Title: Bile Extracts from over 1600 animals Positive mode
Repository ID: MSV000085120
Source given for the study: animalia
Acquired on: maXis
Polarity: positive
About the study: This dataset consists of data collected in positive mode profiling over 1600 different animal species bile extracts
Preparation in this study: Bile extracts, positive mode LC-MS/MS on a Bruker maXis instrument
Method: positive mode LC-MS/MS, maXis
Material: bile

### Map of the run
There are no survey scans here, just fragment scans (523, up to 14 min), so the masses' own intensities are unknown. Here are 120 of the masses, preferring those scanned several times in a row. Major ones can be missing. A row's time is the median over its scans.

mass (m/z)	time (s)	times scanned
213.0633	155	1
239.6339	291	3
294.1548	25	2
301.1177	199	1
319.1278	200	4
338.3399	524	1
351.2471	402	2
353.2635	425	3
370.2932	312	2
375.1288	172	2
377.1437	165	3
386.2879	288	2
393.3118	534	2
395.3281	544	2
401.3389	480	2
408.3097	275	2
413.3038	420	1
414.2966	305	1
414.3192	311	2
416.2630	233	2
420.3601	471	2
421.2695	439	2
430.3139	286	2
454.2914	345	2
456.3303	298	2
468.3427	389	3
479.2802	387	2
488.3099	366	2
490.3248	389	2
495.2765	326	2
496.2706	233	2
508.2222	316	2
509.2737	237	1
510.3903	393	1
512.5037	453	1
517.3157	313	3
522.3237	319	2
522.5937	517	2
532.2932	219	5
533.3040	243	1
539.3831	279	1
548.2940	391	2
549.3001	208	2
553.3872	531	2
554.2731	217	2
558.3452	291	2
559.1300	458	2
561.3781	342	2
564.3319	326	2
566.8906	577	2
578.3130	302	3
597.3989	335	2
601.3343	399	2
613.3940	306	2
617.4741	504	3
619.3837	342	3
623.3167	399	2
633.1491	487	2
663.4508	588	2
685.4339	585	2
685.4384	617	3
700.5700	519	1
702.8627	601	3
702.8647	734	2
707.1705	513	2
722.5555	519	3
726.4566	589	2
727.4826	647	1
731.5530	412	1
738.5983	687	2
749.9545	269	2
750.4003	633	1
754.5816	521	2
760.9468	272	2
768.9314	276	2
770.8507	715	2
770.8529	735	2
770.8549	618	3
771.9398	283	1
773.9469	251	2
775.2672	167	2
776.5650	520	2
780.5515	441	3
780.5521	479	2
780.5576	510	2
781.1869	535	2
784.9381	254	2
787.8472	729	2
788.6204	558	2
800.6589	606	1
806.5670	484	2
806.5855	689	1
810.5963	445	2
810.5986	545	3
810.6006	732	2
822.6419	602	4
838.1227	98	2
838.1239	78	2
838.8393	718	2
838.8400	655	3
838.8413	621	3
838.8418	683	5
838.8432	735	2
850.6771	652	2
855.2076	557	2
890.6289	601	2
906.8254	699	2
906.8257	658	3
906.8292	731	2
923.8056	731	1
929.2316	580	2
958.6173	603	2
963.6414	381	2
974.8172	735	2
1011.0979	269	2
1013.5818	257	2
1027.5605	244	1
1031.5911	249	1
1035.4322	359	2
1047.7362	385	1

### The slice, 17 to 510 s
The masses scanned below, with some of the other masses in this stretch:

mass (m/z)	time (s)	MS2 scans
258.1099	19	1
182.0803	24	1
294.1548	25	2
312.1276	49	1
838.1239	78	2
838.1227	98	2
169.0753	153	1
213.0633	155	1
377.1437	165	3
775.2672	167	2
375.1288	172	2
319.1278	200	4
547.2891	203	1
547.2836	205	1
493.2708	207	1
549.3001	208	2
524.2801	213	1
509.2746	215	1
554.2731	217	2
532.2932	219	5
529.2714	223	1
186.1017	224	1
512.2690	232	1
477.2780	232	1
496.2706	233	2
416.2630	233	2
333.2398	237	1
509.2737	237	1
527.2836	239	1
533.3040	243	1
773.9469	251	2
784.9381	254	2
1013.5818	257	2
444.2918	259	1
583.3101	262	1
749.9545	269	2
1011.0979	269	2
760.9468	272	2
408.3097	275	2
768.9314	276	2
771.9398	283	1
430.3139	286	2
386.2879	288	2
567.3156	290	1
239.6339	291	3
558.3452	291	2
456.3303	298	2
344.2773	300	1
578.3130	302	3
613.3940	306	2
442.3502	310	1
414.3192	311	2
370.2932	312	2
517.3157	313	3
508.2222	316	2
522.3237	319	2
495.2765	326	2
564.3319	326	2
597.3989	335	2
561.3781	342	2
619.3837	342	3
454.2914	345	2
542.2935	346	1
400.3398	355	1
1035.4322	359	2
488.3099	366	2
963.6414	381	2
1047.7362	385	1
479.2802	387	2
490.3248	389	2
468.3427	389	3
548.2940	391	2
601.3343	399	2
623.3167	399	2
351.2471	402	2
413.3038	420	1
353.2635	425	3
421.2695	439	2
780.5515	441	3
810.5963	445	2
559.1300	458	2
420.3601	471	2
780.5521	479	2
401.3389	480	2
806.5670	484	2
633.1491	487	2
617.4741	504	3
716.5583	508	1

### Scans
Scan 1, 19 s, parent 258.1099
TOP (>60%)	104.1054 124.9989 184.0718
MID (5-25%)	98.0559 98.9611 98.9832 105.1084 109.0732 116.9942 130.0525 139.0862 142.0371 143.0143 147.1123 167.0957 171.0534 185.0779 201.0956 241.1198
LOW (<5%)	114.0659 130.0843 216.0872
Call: Ion formula C8H21NO6P+; adduct and structure open. A better scan would help confirm this.
Peak formulas, by exact mass: 98.9832 H4O4P+; 124.9989 C2H6O4P+; 184.0718 C5H15NO4P+ (loss of C3H6O2)

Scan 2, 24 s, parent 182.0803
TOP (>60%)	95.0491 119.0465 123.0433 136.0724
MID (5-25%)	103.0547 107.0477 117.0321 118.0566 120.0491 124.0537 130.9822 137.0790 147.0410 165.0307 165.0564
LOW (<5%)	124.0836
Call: Ion formula C9H12NO3+; adduct and structure open. A better scan would help confirm this.

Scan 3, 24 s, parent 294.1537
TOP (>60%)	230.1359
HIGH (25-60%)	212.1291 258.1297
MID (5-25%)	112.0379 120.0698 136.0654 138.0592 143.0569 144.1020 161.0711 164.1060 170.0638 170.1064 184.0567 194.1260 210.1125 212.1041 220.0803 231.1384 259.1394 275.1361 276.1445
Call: C12H24NO7+; most likely C12H23NO7 as [M+H]+. No structure assigned.

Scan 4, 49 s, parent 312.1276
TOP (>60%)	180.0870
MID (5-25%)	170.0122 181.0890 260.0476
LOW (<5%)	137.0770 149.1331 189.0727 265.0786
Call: Likely N2,N2-Dimethylguanosine, CN(C)c1nc2c(ncn2C2OC(CO)C(O)C2O)c(=O)[nH]1 (C12H17N5O5, [M+H]+). Likely class: Purine nucleosides.
Possible structures for C12H17N5O5 [M+H]+ (probability): N2,N2-Dimethylguanosine, CN(C)c1nc2c(ncn2C2OC(CO)C(O)C2O)c(=O)[nH]1 (0.84); none of these (0.16)

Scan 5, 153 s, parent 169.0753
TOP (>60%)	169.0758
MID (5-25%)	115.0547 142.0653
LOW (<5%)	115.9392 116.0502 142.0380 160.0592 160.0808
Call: C11H9N2+; most likely C11H8N2 as [M+H]+. No structure assigned. A better scan would help confirm this.
Peak formulas, by exact mass: 115.0547 C9H7+ (loss of C2H2N2); 116.0502 C8H6N+ (loss of C3H3N); 142.0653 C10H8N+ (loss of HCN); 169.0758 C11H9N2+ (precursor)
Possible structures for C11H8N2 [M+H]+ (probability): Norharman, c1ccc2c(c1)[nH]c1cnccc12 (0.35); Carboline, c1ccc2c(c1)[nH]c1ncccc12 (0.06); none of these (0.59)

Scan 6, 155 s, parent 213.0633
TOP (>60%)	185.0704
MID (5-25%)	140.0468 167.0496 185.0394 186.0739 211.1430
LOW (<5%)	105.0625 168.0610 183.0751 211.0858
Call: Ion formula probably C10H10N2NaO2+. This ion alone may not settle the call.

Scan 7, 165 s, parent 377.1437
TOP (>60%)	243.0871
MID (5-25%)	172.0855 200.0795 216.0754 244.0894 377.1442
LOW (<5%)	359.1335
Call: C17H20N4O6, seen as [M+H]+. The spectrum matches Riboflavin, c12nc3cc(C)c(C)cc3n(CC(O)C(O)C(O)CO)c-1nc(=O)[nH]c2=O (MSI level 2). Compound class: Organoheterocyclic compounds > Pteridines and derivatives.
Peak formulas, by exact mass: 172.0855 C10H10N3+; 359.1335 C17H19N4O5+ (loss of H2O); 377.1442 C17H21N4O6+ (precursor)

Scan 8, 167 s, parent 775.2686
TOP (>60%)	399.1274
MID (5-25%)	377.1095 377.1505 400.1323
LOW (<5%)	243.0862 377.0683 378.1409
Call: Elutes with scan 7, and the two masses fit one molecule, C17H20N4O6, as [M+H]+ there and [2M+Na]+ here. So this ion is probably C34H40N8NaO12+.

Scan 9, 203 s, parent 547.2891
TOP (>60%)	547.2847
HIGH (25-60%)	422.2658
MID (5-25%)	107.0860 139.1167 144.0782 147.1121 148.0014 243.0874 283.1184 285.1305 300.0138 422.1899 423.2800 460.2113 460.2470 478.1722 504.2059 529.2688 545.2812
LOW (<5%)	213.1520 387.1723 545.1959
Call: By mass alone: 147.1121 C6H15N2O2+, 107.0860 C8H11+. Formula: undetermined. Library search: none.

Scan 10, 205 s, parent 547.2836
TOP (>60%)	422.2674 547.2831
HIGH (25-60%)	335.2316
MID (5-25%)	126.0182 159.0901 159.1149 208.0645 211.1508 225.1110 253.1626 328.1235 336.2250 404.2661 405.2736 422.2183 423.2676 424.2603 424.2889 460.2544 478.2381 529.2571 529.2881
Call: By mass alone: 126.0182 C5H4NO3+. Formula: undetermined. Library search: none.

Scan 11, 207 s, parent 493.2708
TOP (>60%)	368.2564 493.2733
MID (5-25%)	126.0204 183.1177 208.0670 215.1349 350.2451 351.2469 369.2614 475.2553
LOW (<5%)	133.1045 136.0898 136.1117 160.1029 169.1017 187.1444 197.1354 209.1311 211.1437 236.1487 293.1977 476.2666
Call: Formula candidates: C26H41N2O5S+ 0.13. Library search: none.

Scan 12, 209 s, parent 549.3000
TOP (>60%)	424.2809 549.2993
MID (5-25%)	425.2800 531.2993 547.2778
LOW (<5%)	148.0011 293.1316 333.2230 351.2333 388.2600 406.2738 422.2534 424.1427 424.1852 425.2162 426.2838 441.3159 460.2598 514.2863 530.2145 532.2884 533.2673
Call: C24H42N6NaO7+; most likely C24H42N6O7 as [M+Na]+. No structure assigned. This ion alone may not settle the call.
Peak formulas, by exact mass: 148.0011 C5H3NNaO3+; 351.2333 C13H31N6O5+; 388.2600 C22H34N3O3+; 424.2809 C22H38N3O5+; 533.2673 C23H38N6NaO7+ (loss of CH4); 549.2993 C24H42N6NaO7+ (precursor)

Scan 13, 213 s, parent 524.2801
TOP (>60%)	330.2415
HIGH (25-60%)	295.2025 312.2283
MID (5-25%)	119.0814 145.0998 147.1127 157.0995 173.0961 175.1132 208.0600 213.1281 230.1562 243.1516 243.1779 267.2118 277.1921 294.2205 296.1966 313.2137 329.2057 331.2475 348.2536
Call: Formula: undetermined. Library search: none.

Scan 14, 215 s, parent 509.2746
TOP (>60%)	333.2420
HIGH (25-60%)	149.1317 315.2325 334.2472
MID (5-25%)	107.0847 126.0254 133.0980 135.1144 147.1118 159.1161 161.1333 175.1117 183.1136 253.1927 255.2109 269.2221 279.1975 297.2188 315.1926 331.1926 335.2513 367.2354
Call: Ion formula probably C27H41O9+.
Peak formulas, by exact mass: 107.0847 C8H11+; 149.1317 C11H17+; 159.1161 C12H15+; 161.1333 C12H17+; 175.1117 C12H15O+; 255.2109 C19H27+; 297.2188 C21H29O+; 315.1926 C20H27O3+; 315.2325 C21H31O2+; 333.2420 C21H33O3+

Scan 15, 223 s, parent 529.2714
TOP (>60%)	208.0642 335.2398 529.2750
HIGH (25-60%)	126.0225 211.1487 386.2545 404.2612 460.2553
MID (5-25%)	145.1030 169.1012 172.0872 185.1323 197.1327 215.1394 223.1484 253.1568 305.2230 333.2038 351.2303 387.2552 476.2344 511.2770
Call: By mass alone: 169.1012 C13H13+. Formula candidates: C29H41N2O5S+ 0.11. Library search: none.

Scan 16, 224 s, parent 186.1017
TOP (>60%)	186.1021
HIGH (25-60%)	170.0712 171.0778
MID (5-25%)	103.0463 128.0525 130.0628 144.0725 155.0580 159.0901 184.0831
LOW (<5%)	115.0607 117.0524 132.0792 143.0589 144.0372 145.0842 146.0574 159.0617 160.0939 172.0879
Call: Ion formula probably C11H12N3+. This ion alone may not settle the call.
Peak formulas, by exact mass: 170.0712 C10H8N3+ (loss of CH4); 171.0778 C10H9N3+•; 172.0879 C10H10N3+ (loss of CH2); 186.1021 C11H12N3+ (precursor)

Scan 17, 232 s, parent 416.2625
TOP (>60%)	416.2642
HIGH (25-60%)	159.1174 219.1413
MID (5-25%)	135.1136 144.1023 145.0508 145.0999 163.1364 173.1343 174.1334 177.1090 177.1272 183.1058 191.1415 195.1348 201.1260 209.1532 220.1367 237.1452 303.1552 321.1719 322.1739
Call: Ion formula probably C21H38NO7+.
Peak formulas, by exact mass: 144.1023 C7H14NO2+; 145.0508 C9H7NO+•; 145.0999 C11H13+; 159.1174 C12H15+; 163.1364 C11H17N+•; 177.1272 C12H17O+; 191.1415 C13H19O+; 201.1260 C14H17O+; 209.1532 C13H21O2+; 416.2642 C21H38NO7+ (precursor)

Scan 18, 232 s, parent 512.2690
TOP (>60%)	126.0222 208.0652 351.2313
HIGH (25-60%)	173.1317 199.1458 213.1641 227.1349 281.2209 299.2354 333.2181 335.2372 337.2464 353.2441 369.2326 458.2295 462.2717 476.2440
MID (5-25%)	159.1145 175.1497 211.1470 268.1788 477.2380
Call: Ion formula probably C26H42NO7S+. Likely class: Steroids and steroid derivatives.
Peak formulas, by exact mass: 126.0222 C2H8NO3S+; 173.1317 C13H17+; 211.1470 C16H19+; 213.1641 C16H21+; 299.2354 C21H31O+; 335.2372 C24H31O+; 351.2313 C24H31O2+; 458.2295 C23H38O7S+•; 476.2440 C26H38NO5S+ (loss of 2 H2O)

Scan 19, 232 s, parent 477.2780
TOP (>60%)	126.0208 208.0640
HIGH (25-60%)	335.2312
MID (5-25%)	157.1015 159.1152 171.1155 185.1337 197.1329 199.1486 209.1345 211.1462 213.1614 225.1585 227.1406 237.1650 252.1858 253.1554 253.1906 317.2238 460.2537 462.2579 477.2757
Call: Precursor loses NH3 to 460.2537. By mass alone: 157.1015 C12H13+. Formula: undetermined. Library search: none.

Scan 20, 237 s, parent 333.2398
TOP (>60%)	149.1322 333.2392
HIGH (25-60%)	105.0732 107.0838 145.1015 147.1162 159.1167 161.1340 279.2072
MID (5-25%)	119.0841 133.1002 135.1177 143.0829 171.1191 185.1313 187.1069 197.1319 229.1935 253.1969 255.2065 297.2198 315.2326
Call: C21H33O3+; most likely C21H32O3 as [M+H]+. No structure assigned.

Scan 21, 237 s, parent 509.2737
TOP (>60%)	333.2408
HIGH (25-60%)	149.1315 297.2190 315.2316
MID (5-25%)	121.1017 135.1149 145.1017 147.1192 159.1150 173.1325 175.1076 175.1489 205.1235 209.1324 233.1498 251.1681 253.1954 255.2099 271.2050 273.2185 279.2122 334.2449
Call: Ion formula probably C27H41O9+. A better scan would help confirm this.
Peak formulas, by exact mass: 121.1017 C9H13+; 145.1017 C11H13+; 149.1315 C11H17+; 173.1325 C13H17+; 175.1489 C13H19+; 205.1235 C13H17O2+; 209.1324 C16H17+; 253.1954 C19H25+; 255.2099 C19H27+; 271.2050 C19H27O+; 279.2122 C21H27+; 297.2190 C21H29O+; 315.2316 C21H31O2+; 333.2408 C21H33O3+

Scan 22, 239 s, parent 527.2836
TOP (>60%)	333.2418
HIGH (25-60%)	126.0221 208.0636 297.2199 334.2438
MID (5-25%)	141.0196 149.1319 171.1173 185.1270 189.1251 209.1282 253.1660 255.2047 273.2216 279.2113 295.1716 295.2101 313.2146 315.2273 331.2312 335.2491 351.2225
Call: Ion formula C27H43O10+; adduct and structure open.
Peak formulas, by exact mass: 149.1319 C11H17+; 171.1173 C13H15+; 253.1660 C11H25O6+; 273.2216 C19H29O+; 279.2113 C21H27+; 295.2101 C14H31O6+; 297.2199 C21H29O+; 313.2146 C21H29O2+; 333.2418 C21H33O3+
Possible structures for C27H42O10 [M+H]+ (probability): CC12CC(=O)C3C(CCC4CC(OC5OC(C(=O)O)C(O)C(O)C5O)CCC43C)C1CCC2C(O)CO (0.15); none of these (0.85)

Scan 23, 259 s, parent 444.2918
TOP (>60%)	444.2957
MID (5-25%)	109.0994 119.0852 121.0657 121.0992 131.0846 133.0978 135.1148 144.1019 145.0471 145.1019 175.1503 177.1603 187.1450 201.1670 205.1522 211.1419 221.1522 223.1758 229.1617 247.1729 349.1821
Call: By mass alone: 145.1019 C11H13+, 121.0657 C8H9O+, 119.0852 C9H11+. Formula: undetermined. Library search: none.

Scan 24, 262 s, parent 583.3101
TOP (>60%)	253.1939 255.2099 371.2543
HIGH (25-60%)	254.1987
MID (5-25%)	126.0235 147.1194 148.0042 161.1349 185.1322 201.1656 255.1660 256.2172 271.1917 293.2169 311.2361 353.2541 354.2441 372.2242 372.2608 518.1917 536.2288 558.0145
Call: Ion formula C30H47O11+; adduct and structure open. Likely class: Steroids and steroid derivatives.
Peak formulas, by exact mass: 185.1322 C14H17+; 253.1939 C19H25+; 255.2099 C19H27+; 256.2172 C19H28+•; 271.1917 C15H27O4+; 311.2361 C22H31O+; 353.2541 C17H37O7+

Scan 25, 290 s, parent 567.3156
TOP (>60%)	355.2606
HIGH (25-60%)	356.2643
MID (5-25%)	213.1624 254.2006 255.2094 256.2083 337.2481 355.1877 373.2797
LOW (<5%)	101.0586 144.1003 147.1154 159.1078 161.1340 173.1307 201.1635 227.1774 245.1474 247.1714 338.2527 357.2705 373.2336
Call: Ion formula C30H47O10+; adduct and structure open. Likely class: Steroids and steroid derivatives.
Peak formulas, by exact mass: 101.0586 C5H9O2+; 147.1154 C11H15+; 213.1624 C16H21+; 227.1774 C17H23+; 254.2006 C19H26+•; 255.2094 C19H27+; 355.2606 C24H35O2+

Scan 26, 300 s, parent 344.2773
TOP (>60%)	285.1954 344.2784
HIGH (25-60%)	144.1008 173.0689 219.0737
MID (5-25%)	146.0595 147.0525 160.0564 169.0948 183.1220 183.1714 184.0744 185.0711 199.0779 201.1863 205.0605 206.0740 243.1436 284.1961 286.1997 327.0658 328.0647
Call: Ion formula probably C19H38NO4+. A better scan would help confirm this.

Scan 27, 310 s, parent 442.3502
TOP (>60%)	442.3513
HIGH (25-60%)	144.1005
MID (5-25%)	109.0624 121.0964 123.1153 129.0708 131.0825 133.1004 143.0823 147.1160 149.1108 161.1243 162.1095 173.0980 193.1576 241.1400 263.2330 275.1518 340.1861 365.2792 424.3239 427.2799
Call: By mass alone: 147.1160 C11H15+, 133.1004 C10H13+, 129.0708 C10H9+, 121.0964 C4H13N2O2+. Formula: undetermined. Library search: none.

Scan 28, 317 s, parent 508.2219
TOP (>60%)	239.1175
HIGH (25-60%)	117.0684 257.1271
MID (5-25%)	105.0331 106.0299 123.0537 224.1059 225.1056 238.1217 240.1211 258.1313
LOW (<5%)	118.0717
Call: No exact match. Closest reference: Asperphenamate, O=C(NC(COC(=O)C(Cc1ccccc1)NC(=O)c1ccccc1)Cc1ccccc1)c1ccccc1 ([M+H]+ 507.2278), shifted by +0.9952 (+N -CH). That gives C31H29N3O4 ([M+H]+). The scaffold is a hypothesis.
Peak formulas, by exact mass: 105.0331 C7H5O+; 224.1059 C15H14NO+; 238.1217 C16H16NO+; 239.1175 C15H15N2O+; 257.1271 C15H17N2O2+

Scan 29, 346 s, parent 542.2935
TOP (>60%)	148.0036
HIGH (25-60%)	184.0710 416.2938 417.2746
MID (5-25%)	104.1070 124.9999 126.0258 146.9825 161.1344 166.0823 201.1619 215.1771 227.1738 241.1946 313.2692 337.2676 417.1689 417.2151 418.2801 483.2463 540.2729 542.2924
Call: By mass alone: 104.1070 C5H14NO+. Formula: undetermined. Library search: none.

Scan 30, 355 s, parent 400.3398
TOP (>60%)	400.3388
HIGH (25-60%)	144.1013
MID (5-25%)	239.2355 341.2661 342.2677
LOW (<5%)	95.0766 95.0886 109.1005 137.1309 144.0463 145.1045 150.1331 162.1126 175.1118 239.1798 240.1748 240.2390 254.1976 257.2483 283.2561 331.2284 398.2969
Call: Ion formula C23H46NO4+; adduct and structure open. Likely class: Fatty Acyls.
Peak formulas, by exact mass: 109.1005 C8H13+; 144.1013 C7H14NO2+; 162.1126 C7H16NO3+; 239.2355 C16H31O+; 257.2483 C16H33O2+; 341.2661 C20H37O4+ (loss of C3H9N); 400.3388 C23H46NO4+ (precursor)

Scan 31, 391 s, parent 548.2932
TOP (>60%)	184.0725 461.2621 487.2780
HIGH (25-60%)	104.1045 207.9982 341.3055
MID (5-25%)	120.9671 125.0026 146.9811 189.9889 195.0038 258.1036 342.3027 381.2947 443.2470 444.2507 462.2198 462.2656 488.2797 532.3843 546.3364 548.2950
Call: Ion formula C24H48NNaO9P+; adduct and structure open. Likely class: Glycerophospholipids.
Peak formulas, by exact mass: 146.9811 C2H5NaO4P+; 189.9889 C5H5NO5P+; 207.9982 C3H8NNaO6P+; 341.3055 C21H41O3+; 381.2947 C21H42NaO4+; 462.2198 C19H38NNaO8P+ (loss of C5H10O); 487.2780 C23H45NaO7P+ (loss of CH3NO2); 548.2950 C24H48NNaO9P+ (precursor)

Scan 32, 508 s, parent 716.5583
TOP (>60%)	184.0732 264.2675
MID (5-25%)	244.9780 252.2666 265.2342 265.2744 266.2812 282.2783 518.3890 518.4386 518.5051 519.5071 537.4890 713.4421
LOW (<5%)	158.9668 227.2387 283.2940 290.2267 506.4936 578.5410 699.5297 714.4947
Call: Level 3: PC O-32:2 | C40H78NO7P | [M+H]+. Sum composition; the individual chains are not resolved.
Peak formulas, by exact mass: 184.0732 C5H15NO4P+; 252.2666 C17H34N+; 264.2675 C18H34N+; 282.2783 C18H36NO+; 506.4936 C33H64NO2+; 537.4890 C34H65O4+; 699.5297 C40H76O7P+ (loss of NH3)

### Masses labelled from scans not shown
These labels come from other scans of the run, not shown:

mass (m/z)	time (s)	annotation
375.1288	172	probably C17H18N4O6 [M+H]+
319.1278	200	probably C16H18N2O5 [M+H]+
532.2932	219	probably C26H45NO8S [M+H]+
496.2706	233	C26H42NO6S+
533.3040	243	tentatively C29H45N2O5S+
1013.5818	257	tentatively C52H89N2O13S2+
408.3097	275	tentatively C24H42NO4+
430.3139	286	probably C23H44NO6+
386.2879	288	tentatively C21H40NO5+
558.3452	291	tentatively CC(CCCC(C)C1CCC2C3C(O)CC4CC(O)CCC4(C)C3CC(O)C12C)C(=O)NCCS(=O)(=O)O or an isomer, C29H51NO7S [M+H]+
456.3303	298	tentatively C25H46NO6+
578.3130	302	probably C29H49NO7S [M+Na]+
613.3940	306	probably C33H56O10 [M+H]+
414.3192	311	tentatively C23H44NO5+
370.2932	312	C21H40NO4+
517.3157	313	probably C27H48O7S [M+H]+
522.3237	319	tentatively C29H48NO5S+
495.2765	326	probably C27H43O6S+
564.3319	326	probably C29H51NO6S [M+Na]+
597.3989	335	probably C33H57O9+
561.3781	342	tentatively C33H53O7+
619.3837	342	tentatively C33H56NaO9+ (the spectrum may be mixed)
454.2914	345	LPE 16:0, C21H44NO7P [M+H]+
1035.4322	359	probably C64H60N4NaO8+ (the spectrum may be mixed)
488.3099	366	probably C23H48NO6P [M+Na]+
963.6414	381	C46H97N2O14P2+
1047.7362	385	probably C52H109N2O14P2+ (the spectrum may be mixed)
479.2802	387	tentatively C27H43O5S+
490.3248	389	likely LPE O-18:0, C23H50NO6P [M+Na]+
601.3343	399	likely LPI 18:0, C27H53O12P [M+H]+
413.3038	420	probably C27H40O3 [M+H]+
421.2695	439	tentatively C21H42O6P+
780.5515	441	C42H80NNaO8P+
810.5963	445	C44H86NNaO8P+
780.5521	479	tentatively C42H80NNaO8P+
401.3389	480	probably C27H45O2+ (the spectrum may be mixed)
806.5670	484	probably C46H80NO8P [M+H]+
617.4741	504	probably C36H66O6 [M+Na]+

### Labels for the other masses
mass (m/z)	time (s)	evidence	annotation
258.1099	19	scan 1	probably C8H21NO6P+
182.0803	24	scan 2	probably C9H12NO3+
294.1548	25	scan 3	probably C12H23NO7 [M+H]+
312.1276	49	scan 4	likely N2,N2-Dimethylguanosine, C12H17N5O5 [M+H]+
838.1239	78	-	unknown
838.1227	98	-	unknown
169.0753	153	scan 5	probably C11H8N2 [M+H]+
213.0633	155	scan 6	tentatively C10H10N2NaO2+
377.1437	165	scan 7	putatively Riboflavin, C17H20N4O6 [M+H]+
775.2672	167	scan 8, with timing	probably [2M+Na]+ of the molecule that gives 377.1437 (putatively Riboflavin)
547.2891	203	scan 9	unknown
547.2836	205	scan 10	unknown
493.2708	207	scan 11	unknown
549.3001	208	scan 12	probably C24H42N6O7 [M+Na]+
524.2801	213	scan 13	unknown
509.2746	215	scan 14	tentatively C27H41O9+
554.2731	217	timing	probably [M+Na]+ of the molecule that gives 532.2932 (C26H45NO8S)
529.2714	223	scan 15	unknown
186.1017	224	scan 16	tentatively C11H12N3+
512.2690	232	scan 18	tentatively C26H42NO7S+
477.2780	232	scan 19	unknown
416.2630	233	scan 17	tentatively C21H38NO7+
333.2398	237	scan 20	probably C21H32O3 [M+H]+
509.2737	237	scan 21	tentatively C27H41O9+
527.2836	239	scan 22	C27H43O10+
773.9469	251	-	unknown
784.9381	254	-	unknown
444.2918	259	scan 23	unknown
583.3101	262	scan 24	C30H47O11+
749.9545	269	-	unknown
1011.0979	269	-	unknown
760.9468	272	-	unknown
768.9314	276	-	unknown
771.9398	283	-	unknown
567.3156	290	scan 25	C30H47O10+
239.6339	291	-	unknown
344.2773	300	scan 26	tentatively C19H38NO4+
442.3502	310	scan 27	unknown
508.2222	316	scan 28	probably C31H29N3O4 [M+H]+
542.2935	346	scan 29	unknown
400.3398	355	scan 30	C23H46NO4+
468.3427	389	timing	probably [M+H]+ of the molecule that gives 490.3248 (likely LPE O-18:0)
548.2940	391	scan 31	C24H48NNaO9P+
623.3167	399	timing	probably [M+Na]+ of the molecule that gives 601.3343 (likely LPI 18:0)
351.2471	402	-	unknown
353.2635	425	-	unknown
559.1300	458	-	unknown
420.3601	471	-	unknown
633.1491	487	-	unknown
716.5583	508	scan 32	PC O-32:2, C40H78NO7P [M+H]+

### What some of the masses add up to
- At 165 s, 2 masses probably come from one molecule, putatively Riboflavin (C17H20N4O6): 377.1437 [M+H]+ and 775.2672 [2M+Na]+.
- At 219 s, 2 masses probably come from one molecule, C26H45NO8S: 532.2932 [M+H]+ and 554.2731 [M+Na]+.
- At 389 s, 2 masses probably come from one molecule, likely LPE O-18:0 (C23H50NO6P): 490.3248 [M+Na]+ and 468.3427 [M+H]+.
- At 399 s, 2 masses probably come from one molecule, likely LPI 18:0 (C27H53O12P): 601.3343 [M+H]+ and 623.3167 [M+Na]+.